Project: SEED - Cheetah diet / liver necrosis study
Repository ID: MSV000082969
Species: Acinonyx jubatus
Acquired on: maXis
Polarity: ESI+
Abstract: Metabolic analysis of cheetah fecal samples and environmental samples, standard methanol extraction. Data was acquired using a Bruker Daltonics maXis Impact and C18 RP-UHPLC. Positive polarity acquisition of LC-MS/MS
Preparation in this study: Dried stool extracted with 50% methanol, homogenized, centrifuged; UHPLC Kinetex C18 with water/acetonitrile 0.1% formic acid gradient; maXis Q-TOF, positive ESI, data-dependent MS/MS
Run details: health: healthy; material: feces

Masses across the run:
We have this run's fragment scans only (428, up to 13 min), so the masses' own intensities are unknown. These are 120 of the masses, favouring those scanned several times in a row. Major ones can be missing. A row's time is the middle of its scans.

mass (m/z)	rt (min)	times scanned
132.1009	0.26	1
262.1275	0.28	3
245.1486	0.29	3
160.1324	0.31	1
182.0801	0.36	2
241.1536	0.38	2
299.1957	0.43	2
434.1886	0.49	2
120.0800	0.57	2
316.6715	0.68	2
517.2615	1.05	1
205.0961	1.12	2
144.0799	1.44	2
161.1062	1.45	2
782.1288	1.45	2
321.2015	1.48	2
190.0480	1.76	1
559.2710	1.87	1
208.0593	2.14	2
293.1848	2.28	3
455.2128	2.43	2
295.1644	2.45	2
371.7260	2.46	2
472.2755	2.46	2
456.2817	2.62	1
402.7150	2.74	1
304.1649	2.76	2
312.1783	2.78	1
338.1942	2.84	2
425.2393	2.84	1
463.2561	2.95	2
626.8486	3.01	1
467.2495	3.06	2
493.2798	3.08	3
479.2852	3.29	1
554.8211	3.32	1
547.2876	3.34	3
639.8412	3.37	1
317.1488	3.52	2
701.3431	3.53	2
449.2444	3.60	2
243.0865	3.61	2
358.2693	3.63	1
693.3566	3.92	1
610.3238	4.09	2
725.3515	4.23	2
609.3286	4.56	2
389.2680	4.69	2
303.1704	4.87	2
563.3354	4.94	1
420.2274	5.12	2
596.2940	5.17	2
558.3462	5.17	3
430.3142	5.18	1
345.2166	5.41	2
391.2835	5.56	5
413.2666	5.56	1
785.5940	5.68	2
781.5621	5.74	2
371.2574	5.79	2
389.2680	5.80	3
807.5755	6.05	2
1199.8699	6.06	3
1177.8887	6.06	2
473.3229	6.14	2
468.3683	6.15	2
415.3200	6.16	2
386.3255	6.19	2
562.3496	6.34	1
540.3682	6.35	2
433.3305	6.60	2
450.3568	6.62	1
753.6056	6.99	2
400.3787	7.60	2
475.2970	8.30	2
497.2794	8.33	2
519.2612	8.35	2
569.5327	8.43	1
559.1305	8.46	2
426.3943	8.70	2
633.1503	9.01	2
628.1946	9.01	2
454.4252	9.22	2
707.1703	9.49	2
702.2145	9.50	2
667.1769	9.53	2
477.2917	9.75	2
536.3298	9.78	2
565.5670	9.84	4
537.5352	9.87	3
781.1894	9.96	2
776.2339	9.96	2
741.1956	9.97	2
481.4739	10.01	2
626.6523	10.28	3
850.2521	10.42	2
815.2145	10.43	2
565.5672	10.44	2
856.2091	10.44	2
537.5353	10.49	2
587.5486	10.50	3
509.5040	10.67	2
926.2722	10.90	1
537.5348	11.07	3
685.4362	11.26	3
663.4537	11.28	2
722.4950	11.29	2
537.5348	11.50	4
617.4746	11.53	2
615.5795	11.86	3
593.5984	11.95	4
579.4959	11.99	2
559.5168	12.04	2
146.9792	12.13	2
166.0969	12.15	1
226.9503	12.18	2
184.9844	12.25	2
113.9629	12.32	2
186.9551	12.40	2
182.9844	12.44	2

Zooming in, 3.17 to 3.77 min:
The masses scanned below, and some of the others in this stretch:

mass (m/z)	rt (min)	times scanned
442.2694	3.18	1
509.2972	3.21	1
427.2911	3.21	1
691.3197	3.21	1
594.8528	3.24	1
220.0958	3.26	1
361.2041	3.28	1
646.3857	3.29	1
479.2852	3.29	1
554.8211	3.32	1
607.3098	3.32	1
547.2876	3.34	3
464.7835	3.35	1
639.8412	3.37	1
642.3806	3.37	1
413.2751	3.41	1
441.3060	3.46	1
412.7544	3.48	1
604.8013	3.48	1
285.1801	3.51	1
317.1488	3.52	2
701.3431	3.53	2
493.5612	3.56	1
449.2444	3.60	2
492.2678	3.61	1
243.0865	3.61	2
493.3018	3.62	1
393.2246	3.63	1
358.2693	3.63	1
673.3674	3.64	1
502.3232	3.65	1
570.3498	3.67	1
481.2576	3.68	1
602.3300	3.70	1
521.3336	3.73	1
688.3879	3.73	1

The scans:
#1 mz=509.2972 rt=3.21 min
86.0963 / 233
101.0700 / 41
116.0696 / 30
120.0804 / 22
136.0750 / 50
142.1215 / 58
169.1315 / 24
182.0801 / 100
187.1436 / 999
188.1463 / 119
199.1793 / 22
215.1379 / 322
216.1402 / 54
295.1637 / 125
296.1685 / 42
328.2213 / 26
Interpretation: Likely formula C25H40N4O7 ([M+H]+, ion C25H41N4O7+). (p = 0.99).
Peak assignments:
  295.1637: C15H23N2O4+
  215.1379: C10H19N2O3+
  187.1436: C9H19N2O2+
  182.0801: C9H12NO3+
  142.1215: C8H16NO+
  136.0750: C8H10NO+
  101.0700: C4H9N2O+
  86.0963: C5H12N+
Possible structures for C25H40N4O7 [M+H]+ (probability):
  CCC(C)C(NC(=O)C(N)C(C)O)C(=O)NC(CC(C)C)C(=O)NC(Cc1ccc(O)cc1)C(=O)O (in silico), p=0.07
  CC(C)CC(NC(=O)C(CC(C)C)NC(=O)C(N)C(C)O)C(=O)NC(Cc1ccc(O)cc1)C(=O)O (in silico), p=0.04
  none of these, p=0.89

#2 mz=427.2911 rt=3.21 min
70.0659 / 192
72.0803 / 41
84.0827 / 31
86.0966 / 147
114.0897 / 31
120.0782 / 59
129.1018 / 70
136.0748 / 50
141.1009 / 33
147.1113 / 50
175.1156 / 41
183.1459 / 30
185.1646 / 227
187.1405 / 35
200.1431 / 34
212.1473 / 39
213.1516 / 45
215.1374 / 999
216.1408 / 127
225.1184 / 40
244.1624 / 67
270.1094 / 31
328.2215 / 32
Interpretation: Likely formula C21H38N4O5 ([M+H]+, ion C21H39N4O5+). (p = 0.94). Class: Polypeptides.
Peak assignments:
  225.1184: C6H17N4O5+
  215.1374: C10H19N2O3+
  185.1646: C10H21N2O+
  147.1113: C6H15N2O2+
  136.0748: C8H10NO+
  129.1018: C6H13N2O+
  86.0966: C5H12N+
  72.0803: C4H10N+
Possible structures for C21H38N4O5 [M+H]+ (probability):
  CC(C)CC(NC(=O)C(N)C(C)C)C(=O)N1CCCC1C(=O)NC(C(=O)O)C(C)C, p=0.15
  CCC(C)C(NC(=O)C(N)C(C)C)C(=O)N1CCCC1C(=O)NC(C(=O)O)C(C)C (in silico), p=0.07
  none of these, p=0.78

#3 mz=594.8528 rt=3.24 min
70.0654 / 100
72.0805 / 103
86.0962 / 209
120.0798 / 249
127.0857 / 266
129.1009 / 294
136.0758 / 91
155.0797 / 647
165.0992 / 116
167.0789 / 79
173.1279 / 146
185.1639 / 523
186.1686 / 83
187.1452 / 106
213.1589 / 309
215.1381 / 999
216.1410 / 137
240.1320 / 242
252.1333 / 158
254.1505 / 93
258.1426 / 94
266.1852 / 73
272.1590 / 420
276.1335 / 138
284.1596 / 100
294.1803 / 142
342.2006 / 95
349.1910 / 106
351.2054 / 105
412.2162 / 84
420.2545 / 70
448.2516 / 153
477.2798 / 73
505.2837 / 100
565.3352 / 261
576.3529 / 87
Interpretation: Low-mass fragments fit 136.0758 C8H10NO+, 120.0798 C8H10N+, 86.0962 C5H12N+, 72.0805 C4H10N+, 70.0654 C4H8N+.

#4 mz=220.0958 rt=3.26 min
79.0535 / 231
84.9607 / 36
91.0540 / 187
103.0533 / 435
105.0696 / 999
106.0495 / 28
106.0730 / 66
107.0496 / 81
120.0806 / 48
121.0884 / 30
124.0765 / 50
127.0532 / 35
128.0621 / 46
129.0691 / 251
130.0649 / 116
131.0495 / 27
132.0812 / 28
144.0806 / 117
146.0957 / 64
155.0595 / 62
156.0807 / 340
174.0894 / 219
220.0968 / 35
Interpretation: Composition C12H14NO3+; not identified further. (p = 0.99).
Peak assignments:
  220.0968: precursor
  156.0807: C11H10N+ (loss of CH2O2 + H2O)
  146.0957: C10H12N+ (loss of C2H2O3)
  144.0806: C10H10N+ (loss of C2H4O3)
  130.0649: C9H8N+ (loss of C3H6O3)
  129.0691: C10H9+ (loss of C2H5NO3)
  120.0806: C8H10N+
  107.0496: C7H7O+
  105.0696: C8H9+
  103.0533: C8H7+
  91.0540: C7H7+
  79.0535: C6H7+

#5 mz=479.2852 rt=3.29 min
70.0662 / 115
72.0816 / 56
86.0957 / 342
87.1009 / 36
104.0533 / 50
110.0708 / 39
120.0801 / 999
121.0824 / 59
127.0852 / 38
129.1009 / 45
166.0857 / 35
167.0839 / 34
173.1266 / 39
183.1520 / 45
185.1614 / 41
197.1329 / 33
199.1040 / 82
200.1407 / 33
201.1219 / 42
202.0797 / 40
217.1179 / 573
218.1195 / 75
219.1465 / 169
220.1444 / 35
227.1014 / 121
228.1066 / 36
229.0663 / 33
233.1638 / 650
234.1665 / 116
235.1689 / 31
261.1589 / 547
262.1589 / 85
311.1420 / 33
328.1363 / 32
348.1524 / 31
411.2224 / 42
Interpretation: Likely formula C24H38N4O6 ([M+H]+, ion C24H39N4O6+). (p = 0.94).
Peak assignments:
  411.2224: C19H31N4O6+ (loss of C5H8)
  262.1589: C19H20N+
  261.1589: C15H21N2O2+
  233.1638: C14H21N2O+
  227.1014: C10H15N2O4+
  217.1179: C9H17N2O4+
  201.1219: C9H17N2O3+
  129.1009: C6H13N2O+
  120.0801: C8H10N+
  86.0957: C5H12N+

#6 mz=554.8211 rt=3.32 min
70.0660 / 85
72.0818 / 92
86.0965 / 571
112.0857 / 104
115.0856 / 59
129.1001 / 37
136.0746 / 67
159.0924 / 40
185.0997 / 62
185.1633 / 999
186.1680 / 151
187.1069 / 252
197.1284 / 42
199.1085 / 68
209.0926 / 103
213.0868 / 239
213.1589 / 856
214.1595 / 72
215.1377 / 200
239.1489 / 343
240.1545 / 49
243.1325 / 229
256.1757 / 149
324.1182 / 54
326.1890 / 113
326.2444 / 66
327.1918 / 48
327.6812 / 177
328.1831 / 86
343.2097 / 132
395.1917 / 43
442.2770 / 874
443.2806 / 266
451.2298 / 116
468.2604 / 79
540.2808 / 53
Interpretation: Low-mass fragments fit 115.0856 C5H11N2O+, 112.0857 C5H10N3+, 86.0965 C5H12N+.

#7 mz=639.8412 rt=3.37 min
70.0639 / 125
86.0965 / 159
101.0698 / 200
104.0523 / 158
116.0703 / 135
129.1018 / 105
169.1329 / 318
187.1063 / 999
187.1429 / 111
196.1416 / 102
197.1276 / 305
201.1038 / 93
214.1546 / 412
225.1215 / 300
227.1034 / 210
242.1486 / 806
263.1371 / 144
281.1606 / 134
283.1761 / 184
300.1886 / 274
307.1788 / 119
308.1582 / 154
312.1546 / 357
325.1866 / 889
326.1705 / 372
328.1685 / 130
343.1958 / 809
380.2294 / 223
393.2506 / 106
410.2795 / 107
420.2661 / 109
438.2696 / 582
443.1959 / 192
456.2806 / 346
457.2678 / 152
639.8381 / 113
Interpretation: Low-mass fragments fit 169.1329 C9H17N2O+, 129.1018 C6H13N2O+, 116.0703 C5H10NO2+, 101.0698 C4H9N2O+, 86.0965 C5H12N+, 70.0639 C4H8N+.

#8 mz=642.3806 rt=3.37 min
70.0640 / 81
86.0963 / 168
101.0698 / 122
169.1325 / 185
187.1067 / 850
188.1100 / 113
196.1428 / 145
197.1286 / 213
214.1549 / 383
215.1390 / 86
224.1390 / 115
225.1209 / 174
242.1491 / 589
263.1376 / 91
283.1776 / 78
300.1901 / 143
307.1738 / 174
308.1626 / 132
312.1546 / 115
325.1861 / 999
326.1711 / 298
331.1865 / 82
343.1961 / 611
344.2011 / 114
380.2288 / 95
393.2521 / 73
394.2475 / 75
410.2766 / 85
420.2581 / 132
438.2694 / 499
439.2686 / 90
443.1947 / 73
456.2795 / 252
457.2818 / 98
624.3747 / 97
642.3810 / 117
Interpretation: Likely formula C29H51N7O9 ([M+H]+, ion C29H52N7O9+). (p = 0.95).
Peak assignments:
  642.3810: precursor
  456.2795: C21H38N5O6+
  439.2686: C24H39O7+
  325.1861: C15H25N4O4+
  308.1626: C20H22NO2+
  263.1376: C14H19N2O3+
  242.1491: C11H20N3O3+
  225.1209: C9H15N5O2+•
  224.1390: C11H18N3O2+
  215.1390: C10H19N2O3+
  214.1549: C10H20N3O2+
  196.1428: C10H18N3O+
  187.1067: C8H15N2O3+
  169.1325: C9H17N2O+
  101.0698: C4H9N2O+
  86.0963: C5H12N+
  70.0640: C4H8N+

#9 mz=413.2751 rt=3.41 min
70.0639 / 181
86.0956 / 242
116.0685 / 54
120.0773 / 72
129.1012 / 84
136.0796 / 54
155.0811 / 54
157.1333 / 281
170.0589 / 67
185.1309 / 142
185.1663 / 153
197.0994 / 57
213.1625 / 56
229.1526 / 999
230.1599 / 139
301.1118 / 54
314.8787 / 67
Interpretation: Likely formula C20H36N4O5 ([M+H]+, ion C20H37N4O5+). (p = 0.95). Class: Polypeptides.
Peak assignments:
  229.1526: C11H21N2O3+
  213.1625: C16H21+
  185.1309: C14H17+
  170.0589: C11H8NO+
  157.1333: C8H17N2O+
  155.0811: C7H11N2O2+
  129.1012: C6H13N2O+
  86.0956: C5H12N+
  70.0639: C4H8N+

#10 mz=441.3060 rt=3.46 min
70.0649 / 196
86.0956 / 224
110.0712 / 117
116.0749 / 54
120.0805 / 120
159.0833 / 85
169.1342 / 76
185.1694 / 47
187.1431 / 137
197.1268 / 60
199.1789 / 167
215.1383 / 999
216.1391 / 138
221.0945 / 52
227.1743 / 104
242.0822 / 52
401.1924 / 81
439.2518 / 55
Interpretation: Likely formula C22H40N4O5 ([M+H]+, ion C22H41N4O5+). (p = 0.94).
Peak assignments:
  227.1743: C12H23N2O2+
  221.0945: C16H13O+
  215.1383: C10H19N2O3+
  199.1789: C11H23N2O+
  197.1268: C10H17N2O2+
  187.1431: C9H19N2O2+
  120.0805: C8H10N+
  110.0712: C5H8N3+
  86.0956: C5H12N+
  70.0649: C4H8N+
Possible structures for C22H40N4O5 [M+H]+ (probability):
  CCC(C)C(NC(=O)C(N)CC(C)C)C(=O)N1CCCC1C(=O)NC(C(=O)O)C(C)C (in silico), p=0.04
  CC(C)CC(N)C(=O)NC(CC(C)C)C(=O)N1CCCC1C(=O)NC(C(=O)O)C(C)C (in silico), p=0.03
  CCC(C)C(N)C(=O)NC(C(=O)N1CCCC1C(=O)NC(C(=O)O)C(C)C)C(C)CC (in silico), p=0.03
  none of these, p=0.90

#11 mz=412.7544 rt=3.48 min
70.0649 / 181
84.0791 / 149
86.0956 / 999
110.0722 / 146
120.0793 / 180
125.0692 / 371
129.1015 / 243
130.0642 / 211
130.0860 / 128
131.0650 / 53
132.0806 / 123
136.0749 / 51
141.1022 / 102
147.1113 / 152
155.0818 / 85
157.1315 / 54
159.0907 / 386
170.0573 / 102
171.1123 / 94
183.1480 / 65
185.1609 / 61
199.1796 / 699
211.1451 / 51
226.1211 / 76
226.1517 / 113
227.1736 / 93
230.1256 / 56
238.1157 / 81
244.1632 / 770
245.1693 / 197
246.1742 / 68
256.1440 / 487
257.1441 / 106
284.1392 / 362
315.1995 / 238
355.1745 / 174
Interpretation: Low-mass fragments fit 159.0907 C10H11N2+, 147.1113 C6H15N2O2+, 141.1022 C7H13N2O+, 132.0806 C9H10N+, 130.0860 C6H12NO2+, 130.0642 C9H8N+, 86.0956 C5H12N+, 70.0649 C4H8N+.

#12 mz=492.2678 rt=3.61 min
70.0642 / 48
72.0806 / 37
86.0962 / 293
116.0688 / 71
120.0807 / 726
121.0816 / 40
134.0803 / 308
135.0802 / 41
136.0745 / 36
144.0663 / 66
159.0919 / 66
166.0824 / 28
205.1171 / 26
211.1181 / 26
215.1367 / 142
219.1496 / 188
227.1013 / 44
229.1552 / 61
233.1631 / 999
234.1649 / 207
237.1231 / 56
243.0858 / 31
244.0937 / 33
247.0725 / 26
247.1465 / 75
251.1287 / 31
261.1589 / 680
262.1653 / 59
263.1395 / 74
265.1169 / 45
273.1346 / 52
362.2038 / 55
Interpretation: Low-mass fragments fit 134.0803 C5H12NO3+, 120.0807 C8H10N+, 86.0962 C5H12N+.

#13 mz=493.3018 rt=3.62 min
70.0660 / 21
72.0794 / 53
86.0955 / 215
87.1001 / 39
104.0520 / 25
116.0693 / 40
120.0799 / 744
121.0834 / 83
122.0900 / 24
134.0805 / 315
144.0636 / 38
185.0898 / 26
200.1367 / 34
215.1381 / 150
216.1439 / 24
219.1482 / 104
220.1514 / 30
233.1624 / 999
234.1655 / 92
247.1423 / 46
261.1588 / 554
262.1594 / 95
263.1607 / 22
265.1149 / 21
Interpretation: Best ion formula, uncertain: C25H41N4O6+. This ion alone may not settle the call. (p = 0.61).
Peak assignments:
  261.1588: C15H21N2O2+
  247.1423: C14H19N2O2+
  219.1482: C13H19N2O+
  215.1381: C10H19N2O3+
  134.0805: C5H12NO3+
  120.0799: C8H10N+
  86.0955: C5H12N+

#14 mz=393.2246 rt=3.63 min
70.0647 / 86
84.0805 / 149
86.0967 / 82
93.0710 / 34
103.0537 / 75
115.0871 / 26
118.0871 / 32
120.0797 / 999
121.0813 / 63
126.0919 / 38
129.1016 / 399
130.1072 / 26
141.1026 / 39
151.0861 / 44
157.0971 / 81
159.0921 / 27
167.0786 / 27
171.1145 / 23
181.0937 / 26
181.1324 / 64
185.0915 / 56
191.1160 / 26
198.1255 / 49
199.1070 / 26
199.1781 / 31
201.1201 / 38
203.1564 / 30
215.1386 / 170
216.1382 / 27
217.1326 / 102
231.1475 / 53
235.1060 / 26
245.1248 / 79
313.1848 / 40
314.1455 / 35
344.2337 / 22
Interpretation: Low-mass fragments fit 129.1016 C6H13N2O+, 120.0797 C8H10N+, 103.0537 C8H7+, 86.0967 C5H12N+, 84.0805 C5H10N+, 70.0647 C4H8N+.

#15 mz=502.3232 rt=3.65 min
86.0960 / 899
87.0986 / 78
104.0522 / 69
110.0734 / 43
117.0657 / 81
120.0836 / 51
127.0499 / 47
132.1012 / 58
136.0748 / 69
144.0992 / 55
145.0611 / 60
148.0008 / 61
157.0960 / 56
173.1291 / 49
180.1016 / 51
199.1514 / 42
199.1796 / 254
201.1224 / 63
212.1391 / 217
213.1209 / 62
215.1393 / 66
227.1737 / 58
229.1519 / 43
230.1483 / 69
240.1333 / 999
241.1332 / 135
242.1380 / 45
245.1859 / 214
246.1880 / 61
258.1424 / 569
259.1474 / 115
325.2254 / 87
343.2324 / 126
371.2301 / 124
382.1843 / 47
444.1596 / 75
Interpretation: Likely formula C23H43N5O7 ([M+H]+, ion C23H44N5O7+). (p = 0.91).
Peak assignments:
  371.2301: C22H31N2O3+
  343.2324: C16H31N4O4+
  325.2254: C21H29N2O+
  258.1424: C11H20N3O4+
  245.1859: C12H25N2O3+
  241.1332: C15H17N2O+
  240.1333: C11H18N3O3+
  230.1483: C10H20N3O3+
  227.1737: C12H23N2O2+
  212.1391: C10H18N3O2+
  201.1224: C9H17N2O3+
  199.1796: C11H23N2O+
  180.1016: C10H14NO2+
  157.0960: C7H13N2O2+
  136.0748: C8H10NO+
  132.1012: C6H14NO2+
  127.0499: C5H7N2O2+
  117.0657: C4H9N2O2+
  86.0960: C5H12N+

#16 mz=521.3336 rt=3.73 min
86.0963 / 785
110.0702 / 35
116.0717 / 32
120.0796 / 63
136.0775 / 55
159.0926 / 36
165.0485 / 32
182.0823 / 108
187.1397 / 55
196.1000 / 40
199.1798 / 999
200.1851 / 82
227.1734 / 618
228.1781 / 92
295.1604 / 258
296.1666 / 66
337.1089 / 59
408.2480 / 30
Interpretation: Likely formula C27H44N4O6 ([M+H]+, ion C27H45N4O6+). (p = 0.99).
Peak assignments:
  295.1604: C10H23N4O6+
  227.1734: C12H23N2O2+
  199.1798: C11H23N2O+
  182.0823: C12H10N2+•
  120.0796: C8H10N+
  86.0963: C5H12N+

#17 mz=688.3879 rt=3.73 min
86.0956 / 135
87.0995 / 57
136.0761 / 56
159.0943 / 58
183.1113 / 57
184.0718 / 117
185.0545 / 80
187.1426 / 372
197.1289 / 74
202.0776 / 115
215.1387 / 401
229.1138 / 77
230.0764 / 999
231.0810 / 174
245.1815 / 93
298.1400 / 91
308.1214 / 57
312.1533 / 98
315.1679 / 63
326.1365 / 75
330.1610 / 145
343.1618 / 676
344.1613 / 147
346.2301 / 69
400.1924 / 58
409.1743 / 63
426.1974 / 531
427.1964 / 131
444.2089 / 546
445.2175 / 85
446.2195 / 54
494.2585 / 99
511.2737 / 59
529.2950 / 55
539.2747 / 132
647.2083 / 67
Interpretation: Likely formula C30H53N7O11 ([M+H]+, ion C30H54N7O11+). (p = 0.96).
Peak assignments:
  539.2747: C21H41N5O11+•
  529.2950: C23H41N6O8+
  511.2737: C24H39N4O8+
  446.2195: C13H32N7O10+
  445.2175: C20H33N2O9+
  427.1964: C21H31O9+
  426.1974: C18H28N5O7+
  330.1610: C9H24N5O8+
  326.1365: C19H20NO4+
  315.1679: C18H23N2O3+
  312.1533: C14H22N3O5+
  298.1400: C14H16N7O+
  229.1138: C5H17N4O6+
  215.1387: C10H19N2O3+
  187.1426: C9H19N2O2+
  185.0545: C7H9N2O4+
  183.1113: C9H15N2O2+
  86.0956: C5H12N+

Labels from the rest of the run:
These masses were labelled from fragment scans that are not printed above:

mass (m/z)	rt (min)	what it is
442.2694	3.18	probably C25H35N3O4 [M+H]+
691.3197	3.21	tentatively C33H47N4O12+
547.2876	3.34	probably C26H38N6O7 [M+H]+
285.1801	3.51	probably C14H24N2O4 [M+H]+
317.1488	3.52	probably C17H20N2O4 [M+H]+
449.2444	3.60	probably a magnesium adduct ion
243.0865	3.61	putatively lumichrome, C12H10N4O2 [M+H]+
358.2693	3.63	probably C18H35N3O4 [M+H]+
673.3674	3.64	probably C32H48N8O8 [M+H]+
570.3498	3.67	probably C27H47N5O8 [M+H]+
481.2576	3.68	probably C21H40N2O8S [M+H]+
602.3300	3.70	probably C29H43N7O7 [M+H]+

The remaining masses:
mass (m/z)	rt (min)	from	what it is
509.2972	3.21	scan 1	probably C25H40N4O7 [M+H]+
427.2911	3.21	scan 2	probably C21H38N4O5 [M+H]+
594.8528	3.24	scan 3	unlabelled
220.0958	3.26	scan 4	C12H14NO3+
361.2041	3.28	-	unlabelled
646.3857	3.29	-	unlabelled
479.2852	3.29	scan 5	probably C24H38N4O6 [M+H]+
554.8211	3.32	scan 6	unlabelled
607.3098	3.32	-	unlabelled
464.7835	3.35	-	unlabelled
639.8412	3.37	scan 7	unlabelled
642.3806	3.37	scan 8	probably C29H51N7O9 [M+H]+
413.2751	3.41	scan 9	probably C20H36N4O5 [M+H]+
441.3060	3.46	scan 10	probably C22H40N4O5 [M+H]+
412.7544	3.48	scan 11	unlabelled
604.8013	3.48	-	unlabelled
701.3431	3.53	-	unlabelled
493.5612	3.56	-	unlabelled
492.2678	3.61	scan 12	unlabelled
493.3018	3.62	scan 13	tentatively C25H41N4O6+
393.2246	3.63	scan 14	unlabelled
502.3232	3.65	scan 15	probably C23H43N5O7 [M+H]+
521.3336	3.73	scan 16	probably C27H44N4O6 [M+H]+
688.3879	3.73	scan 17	probably C30H53N7O11 [M+H]+